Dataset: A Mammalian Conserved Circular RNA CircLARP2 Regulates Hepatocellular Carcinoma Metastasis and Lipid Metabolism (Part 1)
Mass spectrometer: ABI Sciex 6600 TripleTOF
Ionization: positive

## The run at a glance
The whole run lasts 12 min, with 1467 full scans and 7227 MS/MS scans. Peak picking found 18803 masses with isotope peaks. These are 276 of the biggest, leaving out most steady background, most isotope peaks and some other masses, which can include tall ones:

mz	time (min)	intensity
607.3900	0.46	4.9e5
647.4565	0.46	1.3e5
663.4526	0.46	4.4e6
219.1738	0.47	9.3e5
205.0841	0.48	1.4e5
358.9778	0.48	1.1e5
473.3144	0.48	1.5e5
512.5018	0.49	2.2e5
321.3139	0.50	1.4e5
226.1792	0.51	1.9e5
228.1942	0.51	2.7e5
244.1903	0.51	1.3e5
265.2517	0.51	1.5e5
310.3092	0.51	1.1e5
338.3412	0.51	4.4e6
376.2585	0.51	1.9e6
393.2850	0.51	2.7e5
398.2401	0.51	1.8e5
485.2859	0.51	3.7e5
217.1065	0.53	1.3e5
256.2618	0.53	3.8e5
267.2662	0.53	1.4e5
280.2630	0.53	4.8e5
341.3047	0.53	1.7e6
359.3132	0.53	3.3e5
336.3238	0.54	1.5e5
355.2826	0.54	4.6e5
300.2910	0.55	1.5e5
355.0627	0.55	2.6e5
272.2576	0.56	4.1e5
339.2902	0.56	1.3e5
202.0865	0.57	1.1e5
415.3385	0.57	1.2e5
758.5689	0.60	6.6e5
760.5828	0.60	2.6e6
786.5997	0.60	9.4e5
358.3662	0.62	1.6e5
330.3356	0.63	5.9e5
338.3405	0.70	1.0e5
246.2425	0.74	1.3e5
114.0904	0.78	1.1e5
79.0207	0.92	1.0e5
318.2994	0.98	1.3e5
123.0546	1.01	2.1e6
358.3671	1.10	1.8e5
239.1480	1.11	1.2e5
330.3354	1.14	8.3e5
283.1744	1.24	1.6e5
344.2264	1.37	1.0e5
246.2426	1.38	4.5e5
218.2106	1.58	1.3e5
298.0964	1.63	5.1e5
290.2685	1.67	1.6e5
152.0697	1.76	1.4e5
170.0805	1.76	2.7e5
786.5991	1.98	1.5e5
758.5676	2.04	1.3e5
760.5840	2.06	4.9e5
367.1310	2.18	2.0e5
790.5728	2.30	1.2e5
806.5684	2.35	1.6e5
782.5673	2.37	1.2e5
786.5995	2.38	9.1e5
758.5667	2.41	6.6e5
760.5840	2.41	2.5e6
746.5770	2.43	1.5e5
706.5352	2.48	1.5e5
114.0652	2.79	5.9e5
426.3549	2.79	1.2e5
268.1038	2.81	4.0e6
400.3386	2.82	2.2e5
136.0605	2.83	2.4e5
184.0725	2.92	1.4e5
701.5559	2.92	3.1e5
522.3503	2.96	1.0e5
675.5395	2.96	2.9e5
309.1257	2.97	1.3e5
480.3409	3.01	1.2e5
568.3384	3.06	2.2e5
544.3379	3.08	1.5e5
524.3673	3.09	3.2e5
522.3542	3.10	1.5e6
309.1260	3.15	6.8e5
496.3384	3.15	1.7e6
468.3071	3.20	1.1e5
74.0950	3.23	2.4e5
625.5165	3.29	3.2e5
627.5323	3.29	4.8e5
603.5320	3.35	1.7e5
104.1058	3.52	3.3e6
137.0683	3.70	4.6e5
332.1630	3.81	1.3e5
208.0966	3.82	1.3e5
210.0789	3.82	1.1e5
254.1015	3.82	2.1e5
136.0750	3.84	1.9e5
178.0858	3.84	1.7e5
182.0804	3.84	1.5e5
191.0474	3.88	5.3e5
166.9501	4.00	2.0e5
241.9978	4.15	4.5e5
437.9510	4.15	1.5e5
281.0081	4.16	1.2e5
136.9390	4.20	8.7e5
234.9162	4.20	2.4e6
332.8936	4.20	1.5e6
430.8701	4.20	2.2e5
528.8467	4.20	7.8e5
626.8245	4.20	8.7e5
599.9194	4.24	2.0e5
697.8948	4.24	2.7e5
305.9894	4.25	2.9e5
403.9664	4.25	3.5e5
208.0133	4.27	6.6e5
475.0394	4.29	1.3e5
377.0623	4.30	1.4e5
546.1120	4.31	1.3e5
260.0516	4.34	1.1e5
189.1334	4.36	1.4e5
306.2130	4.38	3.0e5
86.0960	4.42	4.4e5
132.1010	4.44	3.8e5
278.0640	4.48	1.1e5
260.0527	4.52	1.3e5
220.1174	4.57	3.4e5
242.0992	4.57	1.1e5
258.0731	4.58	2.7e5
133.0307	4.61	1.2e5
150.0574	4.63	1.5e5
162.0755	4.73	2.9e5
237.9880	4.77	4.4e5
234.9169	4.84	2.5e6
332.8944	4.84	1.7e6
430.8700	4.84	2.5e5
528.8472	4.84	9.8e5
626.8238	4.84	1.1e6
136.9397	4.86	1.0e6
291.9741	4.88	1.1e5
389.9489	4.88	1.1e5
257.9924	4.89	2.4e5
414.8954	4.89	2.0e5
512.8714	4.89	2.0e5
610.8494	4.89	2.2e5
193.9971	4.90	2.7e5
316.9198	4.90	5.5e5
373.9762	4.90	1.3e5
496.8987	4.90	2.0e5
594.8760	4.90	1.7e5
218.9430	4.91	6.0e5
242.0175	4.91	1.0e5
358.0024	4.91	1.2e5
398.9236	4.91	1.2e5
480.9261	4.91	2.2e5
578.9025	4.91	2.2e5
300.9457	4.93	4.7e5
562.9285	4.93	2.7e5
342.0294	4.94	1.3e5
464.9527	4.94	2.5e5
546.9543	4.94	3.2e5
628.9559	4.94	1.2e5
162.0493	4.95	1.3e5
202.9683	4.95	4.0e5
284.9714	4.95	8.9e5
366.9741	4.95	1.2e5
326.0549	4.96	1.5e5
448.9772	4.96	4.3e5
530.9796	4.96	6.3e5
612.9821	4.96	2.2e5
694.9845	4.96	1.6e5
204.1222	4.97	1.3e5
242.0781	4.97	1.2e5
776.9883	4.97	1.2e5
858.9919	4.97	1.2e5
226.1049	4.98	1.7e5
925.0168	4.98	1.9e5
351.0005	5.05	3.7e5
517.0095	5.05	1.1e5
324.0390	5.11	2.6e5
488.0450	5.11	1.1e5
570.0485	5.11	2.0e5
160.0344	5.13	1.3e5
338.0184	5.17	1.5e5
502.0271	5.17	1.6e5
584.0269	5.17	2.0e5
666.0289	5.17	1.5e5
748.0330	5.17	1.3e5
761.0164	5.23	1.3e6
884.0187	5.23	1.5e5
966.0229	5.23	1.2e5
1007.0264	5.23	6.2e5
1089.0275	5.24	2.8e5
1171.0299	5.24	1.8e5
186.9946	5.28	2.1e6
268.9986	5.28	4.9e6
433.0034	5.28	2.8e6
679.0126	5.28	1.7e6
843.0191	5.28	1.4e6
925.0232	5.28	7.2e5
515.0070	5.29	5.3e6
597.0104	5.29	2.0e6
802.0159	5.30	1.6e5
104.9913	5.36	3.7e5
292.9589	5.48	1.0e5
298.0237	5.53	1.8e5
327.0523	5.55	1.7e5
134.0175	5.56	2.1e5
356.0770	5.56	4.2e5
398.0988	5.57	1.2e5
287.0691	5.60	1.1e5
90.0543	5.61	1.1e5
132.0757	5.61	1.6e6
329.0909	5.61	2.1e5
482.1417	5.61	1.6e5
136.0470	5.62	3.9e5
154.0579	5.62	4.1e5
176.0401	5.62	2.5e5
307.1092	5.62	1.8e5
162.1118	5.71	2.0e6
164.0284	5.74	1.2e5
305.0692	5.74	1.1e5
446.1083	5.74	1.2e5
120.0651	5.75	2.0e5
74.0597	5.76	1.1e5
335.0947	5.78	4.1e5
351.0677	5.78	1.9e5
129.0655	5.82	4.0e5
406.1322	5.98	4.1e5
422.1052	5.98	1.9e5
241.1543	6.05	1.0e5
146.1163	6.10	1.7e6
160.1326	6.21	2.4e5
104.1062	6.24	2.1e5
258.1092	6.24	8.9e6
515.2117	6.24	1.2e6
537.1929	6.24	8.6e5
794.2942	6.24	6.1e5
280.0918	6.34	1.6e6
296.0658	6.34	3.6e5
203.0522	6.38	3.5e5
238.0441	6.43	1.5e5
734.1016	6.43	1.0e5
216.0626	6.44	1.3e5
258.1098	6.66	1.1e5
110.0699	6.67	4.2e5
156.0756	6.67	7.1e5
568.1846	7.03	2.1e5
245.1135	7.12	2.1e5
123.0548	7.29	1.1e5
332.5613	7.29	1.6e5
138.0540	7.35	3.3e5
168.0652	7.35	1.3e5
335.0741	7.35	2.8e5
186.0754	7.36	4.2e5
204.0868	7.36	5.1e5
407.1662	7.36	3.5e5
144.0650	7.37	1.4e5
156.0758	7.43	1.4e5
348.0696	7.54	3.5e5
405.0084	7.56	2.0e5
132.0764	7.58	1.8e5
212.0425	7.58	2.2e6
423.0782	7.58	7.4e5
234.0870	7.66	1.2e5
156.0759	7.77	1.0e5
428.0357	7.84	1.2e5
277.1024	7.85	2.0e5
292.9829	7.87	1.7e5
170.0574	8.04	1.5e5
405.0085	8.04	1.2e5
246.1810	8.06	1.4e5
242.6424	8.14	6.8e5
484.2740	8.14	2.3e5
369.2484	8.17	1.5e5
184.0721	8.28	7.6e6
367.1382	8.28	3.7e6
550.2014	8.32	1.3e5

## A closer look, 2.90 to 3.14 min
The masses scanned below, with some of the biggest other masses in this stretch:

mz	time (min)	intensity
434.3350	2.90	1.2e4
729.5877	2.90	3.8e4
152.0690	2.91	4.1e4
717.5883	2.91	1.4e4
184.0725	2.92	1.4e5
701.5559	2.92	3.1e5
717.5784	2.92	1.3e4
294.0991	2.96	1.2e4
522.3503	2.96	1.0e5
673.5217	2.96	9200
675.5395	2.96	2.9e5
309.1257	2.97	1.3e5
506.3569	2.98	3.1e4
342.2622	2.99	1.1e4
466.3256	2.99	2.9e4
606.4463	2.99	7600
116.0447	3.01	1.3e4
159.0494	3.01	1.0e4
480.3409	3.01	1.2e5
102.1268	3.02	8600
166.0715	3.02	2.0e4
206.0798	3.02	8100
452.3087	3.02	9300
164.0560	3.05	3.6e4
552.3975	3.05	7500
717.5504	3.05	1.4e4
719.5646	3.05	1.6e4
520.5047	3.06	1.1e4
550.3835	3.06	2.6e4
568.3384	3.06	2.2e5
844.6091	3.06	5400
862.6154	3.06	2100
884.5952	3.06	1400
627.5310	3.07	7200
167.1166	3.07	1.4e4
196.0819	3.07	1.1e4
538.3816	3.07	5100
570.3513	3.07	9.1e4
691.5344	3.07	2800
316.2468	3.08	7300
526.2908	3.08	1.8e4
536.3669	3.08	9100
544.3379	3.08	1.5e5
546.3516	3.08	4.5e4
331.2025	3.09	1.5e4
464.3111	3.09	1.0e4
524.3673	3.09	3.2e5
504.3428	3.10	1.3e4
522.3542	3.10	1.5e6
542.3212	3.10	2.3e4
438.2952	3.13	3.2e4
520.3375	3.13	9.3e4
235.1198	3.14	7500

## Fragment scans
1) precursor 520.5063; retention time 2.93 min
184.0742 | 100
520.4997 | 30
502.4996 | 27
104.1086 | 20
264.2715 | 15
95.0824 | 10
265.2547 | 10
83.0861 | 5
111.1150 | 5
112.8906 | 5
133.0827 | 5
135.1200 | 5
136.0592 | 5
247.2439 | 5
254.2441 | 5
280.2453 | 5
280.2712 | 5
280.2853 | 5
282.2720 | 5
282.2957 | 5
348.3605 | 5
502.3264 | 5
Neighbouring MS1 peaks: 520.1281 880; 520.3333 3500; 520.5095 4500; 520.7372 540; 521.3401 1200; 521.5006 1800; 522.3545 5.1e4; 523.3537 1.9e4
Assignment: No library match. Formula candidates: C34H66NO2+, score 0.85. Assuming C34H66NO2+: fragment formulas: 502.4996 C34H64NO+, 348.3605 C24H46N+, 83.0861 C6H11+. The spectrum may be mixed.

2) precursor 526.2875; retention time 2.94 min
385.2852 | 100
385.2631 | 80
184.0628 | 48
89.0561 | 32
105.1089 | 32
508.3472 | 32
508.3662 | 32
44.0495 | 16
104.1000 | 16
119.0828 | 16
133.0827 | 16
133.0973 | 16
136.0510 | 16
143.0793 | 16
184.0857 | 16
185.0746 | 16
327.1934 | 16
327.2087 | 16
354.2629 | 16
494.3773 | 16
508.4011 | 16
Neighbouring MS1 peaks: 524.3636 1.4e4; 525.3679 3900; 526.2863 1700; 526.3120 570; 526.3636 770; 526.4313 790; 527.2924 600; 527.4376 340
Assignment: Tentative composition C27H45NO7P+. A better scan would help confirm this. The spectrum may be mixed.

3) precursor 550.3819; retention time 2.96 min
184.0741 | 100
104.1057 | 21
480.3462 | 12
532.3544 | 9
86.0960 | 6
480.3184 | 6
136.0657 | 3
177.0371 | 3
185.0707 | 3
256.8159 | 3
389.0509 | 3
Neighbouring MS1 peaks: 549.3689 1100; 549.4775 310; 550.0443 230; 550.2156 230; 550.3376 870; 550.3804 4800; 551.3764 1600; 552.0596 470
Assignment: Lipid LPC 20:1 (C28H56NO7P, [M+H]+); chains and positions are not fixed.
Assigned peaks: m/z 480.3462 C24H51NO6P+ loss of C4H6O | m/z 104.1057 C5H14NO+ | m/z 86.0960 C5H12N+

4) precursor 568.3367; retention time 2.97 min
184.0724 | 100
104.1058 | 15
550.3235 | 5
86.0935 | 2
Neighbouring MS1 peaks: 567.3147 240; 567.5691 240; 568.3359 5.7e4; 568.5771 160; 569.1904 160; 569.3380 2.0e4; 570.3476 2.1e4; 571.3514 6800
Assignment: Ion formula C28H52NNaO7P+; adduct and structure open. Likely class: Glycerophospholipids. This ion alone may not settle the call.
Assigned peaks: m/z 550.3235 C28H50NNaO6P+ loss of H2O | m/z 104.1058 C5H14NO+

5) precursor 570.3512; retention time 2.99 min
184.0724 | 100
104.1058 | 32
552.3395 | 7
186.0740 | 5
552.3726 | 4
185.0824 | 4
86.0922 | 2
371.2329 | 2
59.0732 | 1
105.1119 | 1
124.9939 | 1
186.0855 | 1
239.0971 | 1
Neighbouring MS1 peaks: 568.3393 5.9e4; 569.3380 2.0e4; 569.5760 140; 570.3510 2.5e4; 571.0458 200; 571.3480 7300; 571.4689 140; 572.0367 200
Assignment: lysophosphatidylcholine; LPC 22:5; C30H52NO7P; [M+H]+. Double-bond position and branching are not determined.
Assigned peaks: m/z 552.3395 C30H51NO6P+ loss of H2O | m/z 184.0724 C5H15NO4P+ | m/z 104.1058 C5H14NO+

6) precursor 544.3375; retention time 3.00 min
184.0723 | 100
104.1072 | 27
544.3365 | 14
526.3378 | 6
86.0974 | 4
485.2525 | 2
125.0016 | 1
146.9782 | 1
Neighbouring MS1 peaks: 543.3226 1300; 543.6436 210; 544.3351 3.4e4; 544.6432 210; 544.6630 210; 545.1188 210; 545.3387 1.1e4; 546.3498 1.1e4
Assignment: Ion formula C26H52NNaO7P+; adduct and structure open. Likely class: Glycerophospholipids. This ion alone may not settle the call.
Assigned peaks: m/z 544.3365 precursor | m/z 104.1072 C5H14NO+

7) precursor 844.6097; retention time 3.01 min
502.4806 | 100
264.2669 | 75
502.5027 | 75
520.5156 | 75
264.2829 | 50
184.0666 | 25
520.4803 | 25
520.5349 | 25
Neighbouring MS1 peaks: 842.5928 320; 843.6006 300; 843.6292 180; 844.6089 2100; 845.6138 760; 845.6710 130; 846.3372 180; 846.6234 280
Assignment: Tentatively the lipid Hex2Cer 34:1;O2 (C46H87NO13, [M+H-H2O]+).

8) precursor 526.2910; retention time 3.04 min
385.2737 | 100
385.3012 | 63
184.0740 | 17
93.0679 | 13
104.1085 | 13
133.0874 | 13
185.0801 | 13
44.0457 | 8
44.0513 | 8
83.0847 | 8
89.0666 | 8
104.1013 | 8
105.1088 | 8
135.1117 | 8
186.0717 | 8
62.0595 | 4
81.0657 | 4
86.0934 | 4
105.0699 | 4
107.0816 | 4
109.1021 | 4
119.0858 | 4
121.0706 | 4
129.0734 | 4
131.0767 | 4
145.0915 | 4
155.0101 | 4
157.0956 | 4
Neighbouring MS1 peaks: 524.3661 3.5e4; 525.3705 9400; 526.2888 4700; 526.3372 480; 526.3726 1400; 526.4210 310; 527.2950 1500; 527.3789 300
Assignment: Ion formula C27H45NO7P+; adduct and structure open. Likely class: Glycerophospholipids.
Assigned peaks: m/z 385.2737 C25H37O3+ loss of C2H8NO4P | m/z 185.0801 C9H13O4+ | m/z 155.0101 C3H8O5P+ | m/z 119.0858 C9H11+ | m/z 109.1021 C8H13+ | m/z 105.0699 C8H9+ | m/z 83.0847 C6H11+ | m/z 62.0595 C2H8NO+

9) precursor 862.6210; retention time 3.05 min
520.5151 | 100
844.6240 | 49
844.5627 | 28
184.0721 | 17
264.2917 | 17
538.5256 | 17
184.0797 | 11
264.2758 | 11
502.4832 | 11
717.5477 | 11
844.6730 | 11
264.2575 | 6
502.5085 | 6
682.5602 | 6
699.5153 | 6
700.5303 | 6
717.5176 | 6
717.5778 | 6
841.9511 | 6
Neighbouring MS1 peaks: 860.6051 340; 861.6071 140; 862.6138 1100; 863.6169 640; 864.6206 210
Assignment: Elutes with scan 7, and the two masses fit one molecule, C46H87NO13, as [M+H-H2O]+ there and [M+H]+ here. The ion is then C46H88NO13+.

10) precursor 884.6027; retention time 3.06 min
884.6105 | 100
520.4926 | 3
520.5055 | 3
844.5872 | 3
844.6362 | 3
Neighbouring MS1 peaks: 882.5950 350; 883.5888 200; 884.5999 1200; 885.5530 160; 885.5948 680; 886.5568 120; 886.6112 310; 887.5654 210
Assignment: Probably Hex2Cer 34:1;O2, C46H87NO13, as [M+Na]+. This ion alone may not settle the call.

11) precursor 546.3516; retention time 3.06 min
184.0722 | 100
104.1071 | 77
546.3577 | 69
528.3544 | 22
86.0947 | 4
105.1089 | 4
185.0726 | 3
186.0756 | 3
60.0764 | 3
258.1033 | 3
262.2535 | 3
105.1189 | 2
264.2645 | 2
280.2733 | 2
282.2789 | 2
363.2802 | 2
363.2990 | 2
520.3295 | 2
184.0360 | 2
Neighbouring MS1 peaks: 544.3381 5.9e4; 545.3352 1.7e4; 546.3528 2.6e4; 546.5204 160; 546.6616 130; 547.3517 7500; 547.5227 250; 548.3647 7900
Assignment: Level 3: LPC 20:3 | C28H52NO7P | [M+H]+.
Assigned peaks: m/z 546.3577 precursor | m/z 184.0722 C5H15NO4P+ | m/z 104.1071 C5H14NO+

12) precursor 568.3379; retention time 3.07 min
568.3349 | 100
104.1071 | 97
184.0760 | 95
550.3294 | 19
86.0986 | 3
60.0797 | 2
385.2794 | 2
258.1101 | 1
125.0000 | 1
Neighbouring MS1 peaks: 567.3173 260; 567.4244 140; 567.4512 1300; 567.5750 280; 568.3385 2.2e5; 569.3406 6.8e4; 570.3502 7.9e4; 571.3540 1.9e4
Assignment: Ion formula C28H52NNaO7P+; adduct and structure open. Likely class: Glycerophospholipids. This ion alone may not settle the call.
Assigned peaks: m/z 568.3349 precursor | m/z 550.3294 C28H50NNaO6P+ loss of H2O | m/z 184.0760 C12H10NO+ | m/z 104.1071 C5H14NO+

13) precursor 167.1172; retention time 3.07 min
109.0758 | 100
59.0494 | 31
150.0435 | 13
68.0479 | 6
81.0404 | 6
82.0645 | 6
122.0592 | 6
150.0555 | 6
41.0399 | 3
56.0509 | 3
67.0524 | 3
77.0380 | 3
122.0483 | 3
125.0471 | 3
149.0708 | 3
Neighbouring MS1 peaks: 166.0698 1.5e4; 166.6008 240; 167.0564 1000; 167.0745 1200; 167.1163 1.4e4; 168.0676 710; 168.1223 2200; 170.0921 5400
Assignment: Ion formula C9H15N2O+; adduct and structure open.
Assigned peaks: m/z 122.0592 C7H8NO+ loss of C2H7N | m/z 109.0758 C6H9N2+ loss of C3H6O | m/z 82.0645 C5H8N+ loss of C4H7NO | m/z 59.0494 C3H7O+ loss of C6H8N2

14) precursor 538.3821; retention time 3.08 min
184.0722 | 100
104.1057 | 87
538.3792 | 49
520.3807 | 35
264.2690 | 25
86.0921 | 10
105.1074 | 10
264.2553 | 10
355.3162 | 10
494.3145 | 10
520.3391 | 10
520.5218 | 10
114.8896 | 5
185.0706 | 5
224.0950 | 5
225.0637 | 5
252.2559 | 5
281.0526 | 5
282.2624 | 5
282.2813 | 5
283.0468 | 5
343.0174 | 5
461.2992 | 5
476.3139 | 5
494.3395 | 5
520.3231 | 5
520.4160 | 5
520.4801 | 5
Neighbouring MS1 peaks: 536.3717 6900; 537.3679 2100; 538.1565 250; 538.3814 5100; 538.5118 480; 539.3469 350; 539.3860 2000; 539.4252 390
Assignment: Tentatively the lipid LPC 19:0 (C27H56NO7P, [M+H]+). A better scan would help confirm this.
Assigned peaks: m/z 476.3139 C24H47NO6P+ | m/z 461.2992 C24H46O6P+ | m/z 264.2690 C18H34N+ | m/z 184.0722 C5H15NO4P+ | m/z 104.1057 C5H14NO+

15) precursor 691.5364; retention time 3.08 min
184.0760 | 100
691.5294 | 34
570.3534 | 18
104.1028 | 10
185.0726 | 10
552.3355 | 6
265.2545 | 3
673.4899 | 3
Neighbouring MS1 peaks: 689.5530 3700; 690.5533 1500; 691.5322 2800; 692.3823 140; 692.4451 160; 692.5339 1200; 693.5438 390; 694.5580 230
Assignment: Probably SM 32:1;O3, C37H75N2O7P, as [M+H]+.
Assigned peaks: m/z 691.5294 precursor | m/z 184.0760 C12H10NO+

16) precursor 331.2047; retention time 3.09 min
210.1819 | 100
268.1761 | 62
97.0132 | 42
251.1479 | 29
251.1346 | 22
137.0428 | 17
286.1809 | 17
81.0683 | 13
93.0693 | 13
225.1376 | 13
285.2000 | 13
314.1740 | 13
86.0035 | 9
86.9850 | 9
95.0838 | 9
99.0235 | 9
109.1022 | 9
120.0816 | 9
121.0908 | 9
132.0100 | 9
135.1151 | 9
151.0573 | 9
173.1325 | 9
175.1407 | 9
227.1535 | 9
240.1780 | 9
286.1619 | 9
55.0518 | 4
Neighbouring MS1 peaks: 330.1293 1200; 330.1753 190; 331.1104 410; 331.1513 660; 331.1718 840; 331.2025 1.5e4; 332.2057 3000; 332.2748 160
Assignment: Ion formula C16H31N2O3S+; adduct and structure open.

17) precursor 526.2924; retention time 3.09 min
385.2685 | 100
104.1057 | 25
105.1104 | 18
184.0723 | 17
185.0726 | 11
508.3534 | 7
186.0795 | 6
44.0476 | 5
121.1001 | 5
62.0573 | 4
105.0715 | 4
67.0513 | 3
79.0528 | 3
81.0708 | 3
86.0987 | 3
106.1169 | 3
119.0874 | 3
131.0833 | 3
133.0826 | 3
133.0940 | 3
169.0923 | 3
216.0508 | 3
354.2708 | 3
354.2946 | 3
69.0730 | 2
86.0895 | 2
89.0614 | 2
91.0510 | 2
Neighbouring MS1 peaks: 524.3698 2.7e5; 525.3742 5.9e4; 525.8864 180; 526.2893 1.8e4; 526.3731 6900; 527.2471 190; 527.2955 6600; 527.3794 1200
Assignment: Ion formula C27H45NO7P+; adduct and structure open.

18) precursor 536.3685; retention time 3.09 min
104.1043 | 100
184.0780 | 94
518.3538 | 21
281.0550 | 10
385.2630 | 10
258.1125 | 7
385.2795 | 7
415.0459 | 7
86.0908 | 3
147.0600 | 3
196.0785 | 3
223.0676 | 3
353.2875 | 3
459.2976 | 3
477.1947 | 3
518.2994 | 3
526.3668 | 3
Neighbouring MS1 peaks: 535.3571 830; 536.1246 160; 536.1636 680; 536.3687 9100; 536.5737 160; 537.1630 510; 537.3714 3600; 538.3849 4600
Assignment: Ion formula C27H55NO7P+; adduct and structure open. A better scan would help confirm this. Some main peaks are unassigned, so the spectrum may be mixed.

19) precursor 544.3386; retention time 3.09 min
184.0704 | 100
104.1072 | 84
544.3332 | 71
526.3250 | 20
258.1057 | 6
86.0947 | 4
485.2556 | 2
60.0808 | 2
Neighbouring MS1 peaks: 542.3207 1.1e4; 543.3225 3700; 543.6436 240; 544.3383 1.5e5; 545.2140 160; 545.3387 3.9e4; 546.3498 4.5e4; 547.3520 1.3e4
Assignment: Ion formula C26H52NNaO7P+; adduct and structure open. Likely class: Glycerophospholipids. This ion alone may not settle the call.
Assigned peaks: m/z 544.3332 precursor | m/z 526.3250 C26H50NNaO6P+ loss of H2O | m/z 104.1072 C5H14NO+

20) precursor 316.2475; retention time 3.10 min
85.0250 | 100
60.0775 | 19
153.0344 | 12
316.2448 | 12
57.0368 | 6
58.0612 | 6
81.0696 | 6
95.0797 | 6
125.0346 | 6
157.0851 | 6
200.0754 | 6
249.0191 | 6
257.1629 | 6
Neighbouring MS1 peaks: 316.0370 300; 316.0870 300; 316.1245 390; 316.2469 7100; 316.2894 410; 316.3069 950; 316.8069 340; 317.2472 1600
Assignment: Ion formula C17H34NO4+; adduct and structure open. A better scan would help confirm this. Some main peaks are unassigned, so the spectrum may be mixed.

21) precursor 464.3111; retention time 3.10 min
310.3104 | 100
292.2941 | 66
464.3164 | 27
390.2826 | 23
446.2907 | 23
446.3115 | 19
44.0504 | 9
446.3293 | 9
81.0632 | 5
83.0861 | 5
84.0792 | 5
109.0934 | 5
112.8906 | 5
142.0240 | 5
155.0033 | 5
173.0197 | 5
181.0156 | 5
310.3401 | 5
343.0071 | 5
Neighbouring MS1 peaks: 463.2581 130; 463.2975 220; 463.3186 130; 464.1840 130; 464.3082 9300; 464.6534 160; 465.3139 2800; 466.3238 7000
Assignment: Tentative composition C23H47NO6P+. A better scan would help confirm this.

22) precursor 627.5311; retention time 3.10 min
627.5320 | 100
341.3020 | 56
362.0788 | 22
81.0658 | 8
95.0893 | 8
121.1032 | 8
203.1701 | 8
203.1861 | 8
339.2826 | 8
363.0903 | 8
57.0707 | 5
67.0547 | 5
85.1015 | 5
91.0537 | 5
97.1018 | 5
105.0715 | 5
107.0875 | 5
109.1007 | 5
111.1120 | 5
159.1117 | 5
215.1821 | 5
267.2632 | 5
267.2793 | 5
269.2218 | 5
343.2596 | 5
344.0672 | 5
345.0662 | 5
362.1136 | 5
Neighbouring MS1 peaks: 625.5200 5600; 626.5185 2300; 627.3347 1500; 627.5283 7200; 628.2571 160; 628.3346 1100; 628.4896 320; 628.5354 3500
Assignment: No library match. Formula: undetermined. Small ions: 109.1007 C8H13+, 97.1018 C7H13+, 91.0537 C7H7+, 85.1015 C6H13+, 67.0547 C5H7+, 57.0707 C4H9+.

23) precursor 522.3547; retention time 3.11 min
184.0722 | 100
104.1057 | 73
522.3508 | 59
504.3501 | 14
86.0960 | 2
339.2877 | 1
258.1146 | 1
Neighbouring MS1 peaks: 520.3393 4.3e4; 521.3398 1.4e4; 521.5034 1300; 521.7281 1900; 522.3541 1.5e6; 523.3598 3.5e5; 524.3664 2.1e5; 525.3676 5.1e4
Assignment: lysophosphatidylcholine; LPC 18:1; C26H52NO7P; [M+H]+.
Assigned peaks: m/z 522.3508 precursor | m/z 184.0722 C5H15NO4P+ | m/z 104.1057 C5H14NO+

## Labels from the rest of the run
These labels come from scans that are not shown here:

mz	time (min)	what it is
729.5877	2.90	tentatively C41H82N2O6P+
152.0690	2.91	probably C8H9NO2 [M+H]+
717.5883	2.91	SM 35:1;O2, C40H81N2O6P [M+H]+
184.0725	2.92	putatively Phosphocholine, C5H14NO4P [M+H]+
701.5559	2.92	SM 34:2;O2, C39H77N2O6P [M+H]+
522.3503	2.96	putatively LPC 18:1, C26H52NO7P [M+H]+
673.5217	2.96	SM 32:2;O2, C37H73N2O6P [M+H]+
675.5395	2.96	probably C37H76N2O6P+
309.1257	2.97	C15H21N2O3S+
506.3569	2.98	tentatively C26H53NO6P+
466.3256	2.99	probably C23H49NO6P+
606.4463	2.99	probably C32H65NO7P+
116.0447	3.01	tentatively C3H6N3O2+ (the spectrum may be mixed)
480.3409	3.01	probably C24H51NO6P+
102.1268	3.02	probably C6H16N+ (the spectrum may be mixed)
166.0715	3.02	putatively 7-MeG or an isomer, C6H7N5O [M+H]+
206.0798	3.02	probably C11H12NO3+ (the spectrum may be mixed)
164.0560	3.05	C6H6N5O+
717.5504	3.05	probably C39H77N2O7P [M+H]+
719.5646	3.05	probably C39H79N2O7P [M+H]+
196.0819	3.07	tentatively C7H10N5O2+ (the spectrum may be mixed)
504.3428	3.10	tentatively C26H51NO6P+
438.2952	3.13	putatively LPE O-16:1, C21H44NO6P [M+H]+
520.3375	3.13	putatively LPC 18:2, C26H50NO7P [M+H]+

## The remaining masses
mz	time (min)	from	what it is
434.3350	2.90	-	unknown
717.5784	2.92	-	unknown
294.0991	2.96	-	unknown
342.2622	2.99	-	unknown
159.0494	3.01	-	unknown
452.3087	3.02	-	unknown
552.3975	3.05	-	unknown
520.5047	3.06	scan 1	unknown
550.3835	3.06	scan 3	LPC 20:1, C28H56NO7P [M+H]+
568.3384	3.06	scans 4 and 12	probably C28H52NNaO7P+
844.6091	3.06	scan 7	tentatively Hex2Cer 34:1;O2, C46H87NO13 [M+H-H2O]+
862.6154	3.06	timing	probably [M+H]+ of the molecule that gives 844.6091 (tentatively Hex2Cer 34:1;O2)
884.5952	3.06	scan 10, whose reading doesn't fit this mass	unknown
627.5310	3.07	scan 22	unknown
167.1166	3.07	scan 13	C9H15N2O+
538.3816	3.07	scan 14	tentatively LPC 19:0, C27H56NO7P [M+H]+
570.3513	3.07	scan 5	LPC 22:5, C30H52NO7P [M+H]+
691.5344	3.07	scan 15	likely SM 32:1;O3, C37H75N2O7P [M+H]+
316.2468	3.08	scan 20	probably C17H34NO4+ (the spectrum may be mixed)
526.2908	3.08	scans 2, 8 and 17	tentatively C27H45NO7P+ (the spectrum may be mixed)
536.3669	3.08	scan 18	probably C27H55NO7P+ (the spectrum may be mixed)
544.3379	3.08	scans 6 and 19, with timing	probably [M+Na]+ of the molecule that gives 522.3542 (LPC 18:1)
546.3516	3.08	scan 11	LPC 20:3, C28H52NO7P [M+H]+
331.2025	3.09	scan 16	probably C16H31N2O3S+
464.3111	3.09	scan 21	tentatively C23H47NO6P+
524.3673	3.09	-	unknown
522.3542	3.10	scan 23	LPC 18:1, C26H52NO7P [M+H]+
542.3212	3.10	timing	probably [M+Na]+ of the molecule that gives 520.3375 (putatively LPC 18:2)
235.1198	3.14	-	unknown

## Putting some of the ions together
- At 3.06 min, 2 masses probably come from one molecule, tentatively Hex2Cer 34:1;O2 (C46H87NO13): 844.6091 [M+H-H2O]+ and 862.6154 [M+H]+.
- At 3.10 min, 2 masses probably come from one molecule, LPC 18:1 (C26H52NO7P): 522.3542 [M+H]+ and 544.3379 [M+Na]+.
- At 3.13 min, 2 masses probably come from one molecule, putatively LPC 18:2 (C26H50NO7P): 520.3375 [M+H]+ and 542.3212 [M+Na]+.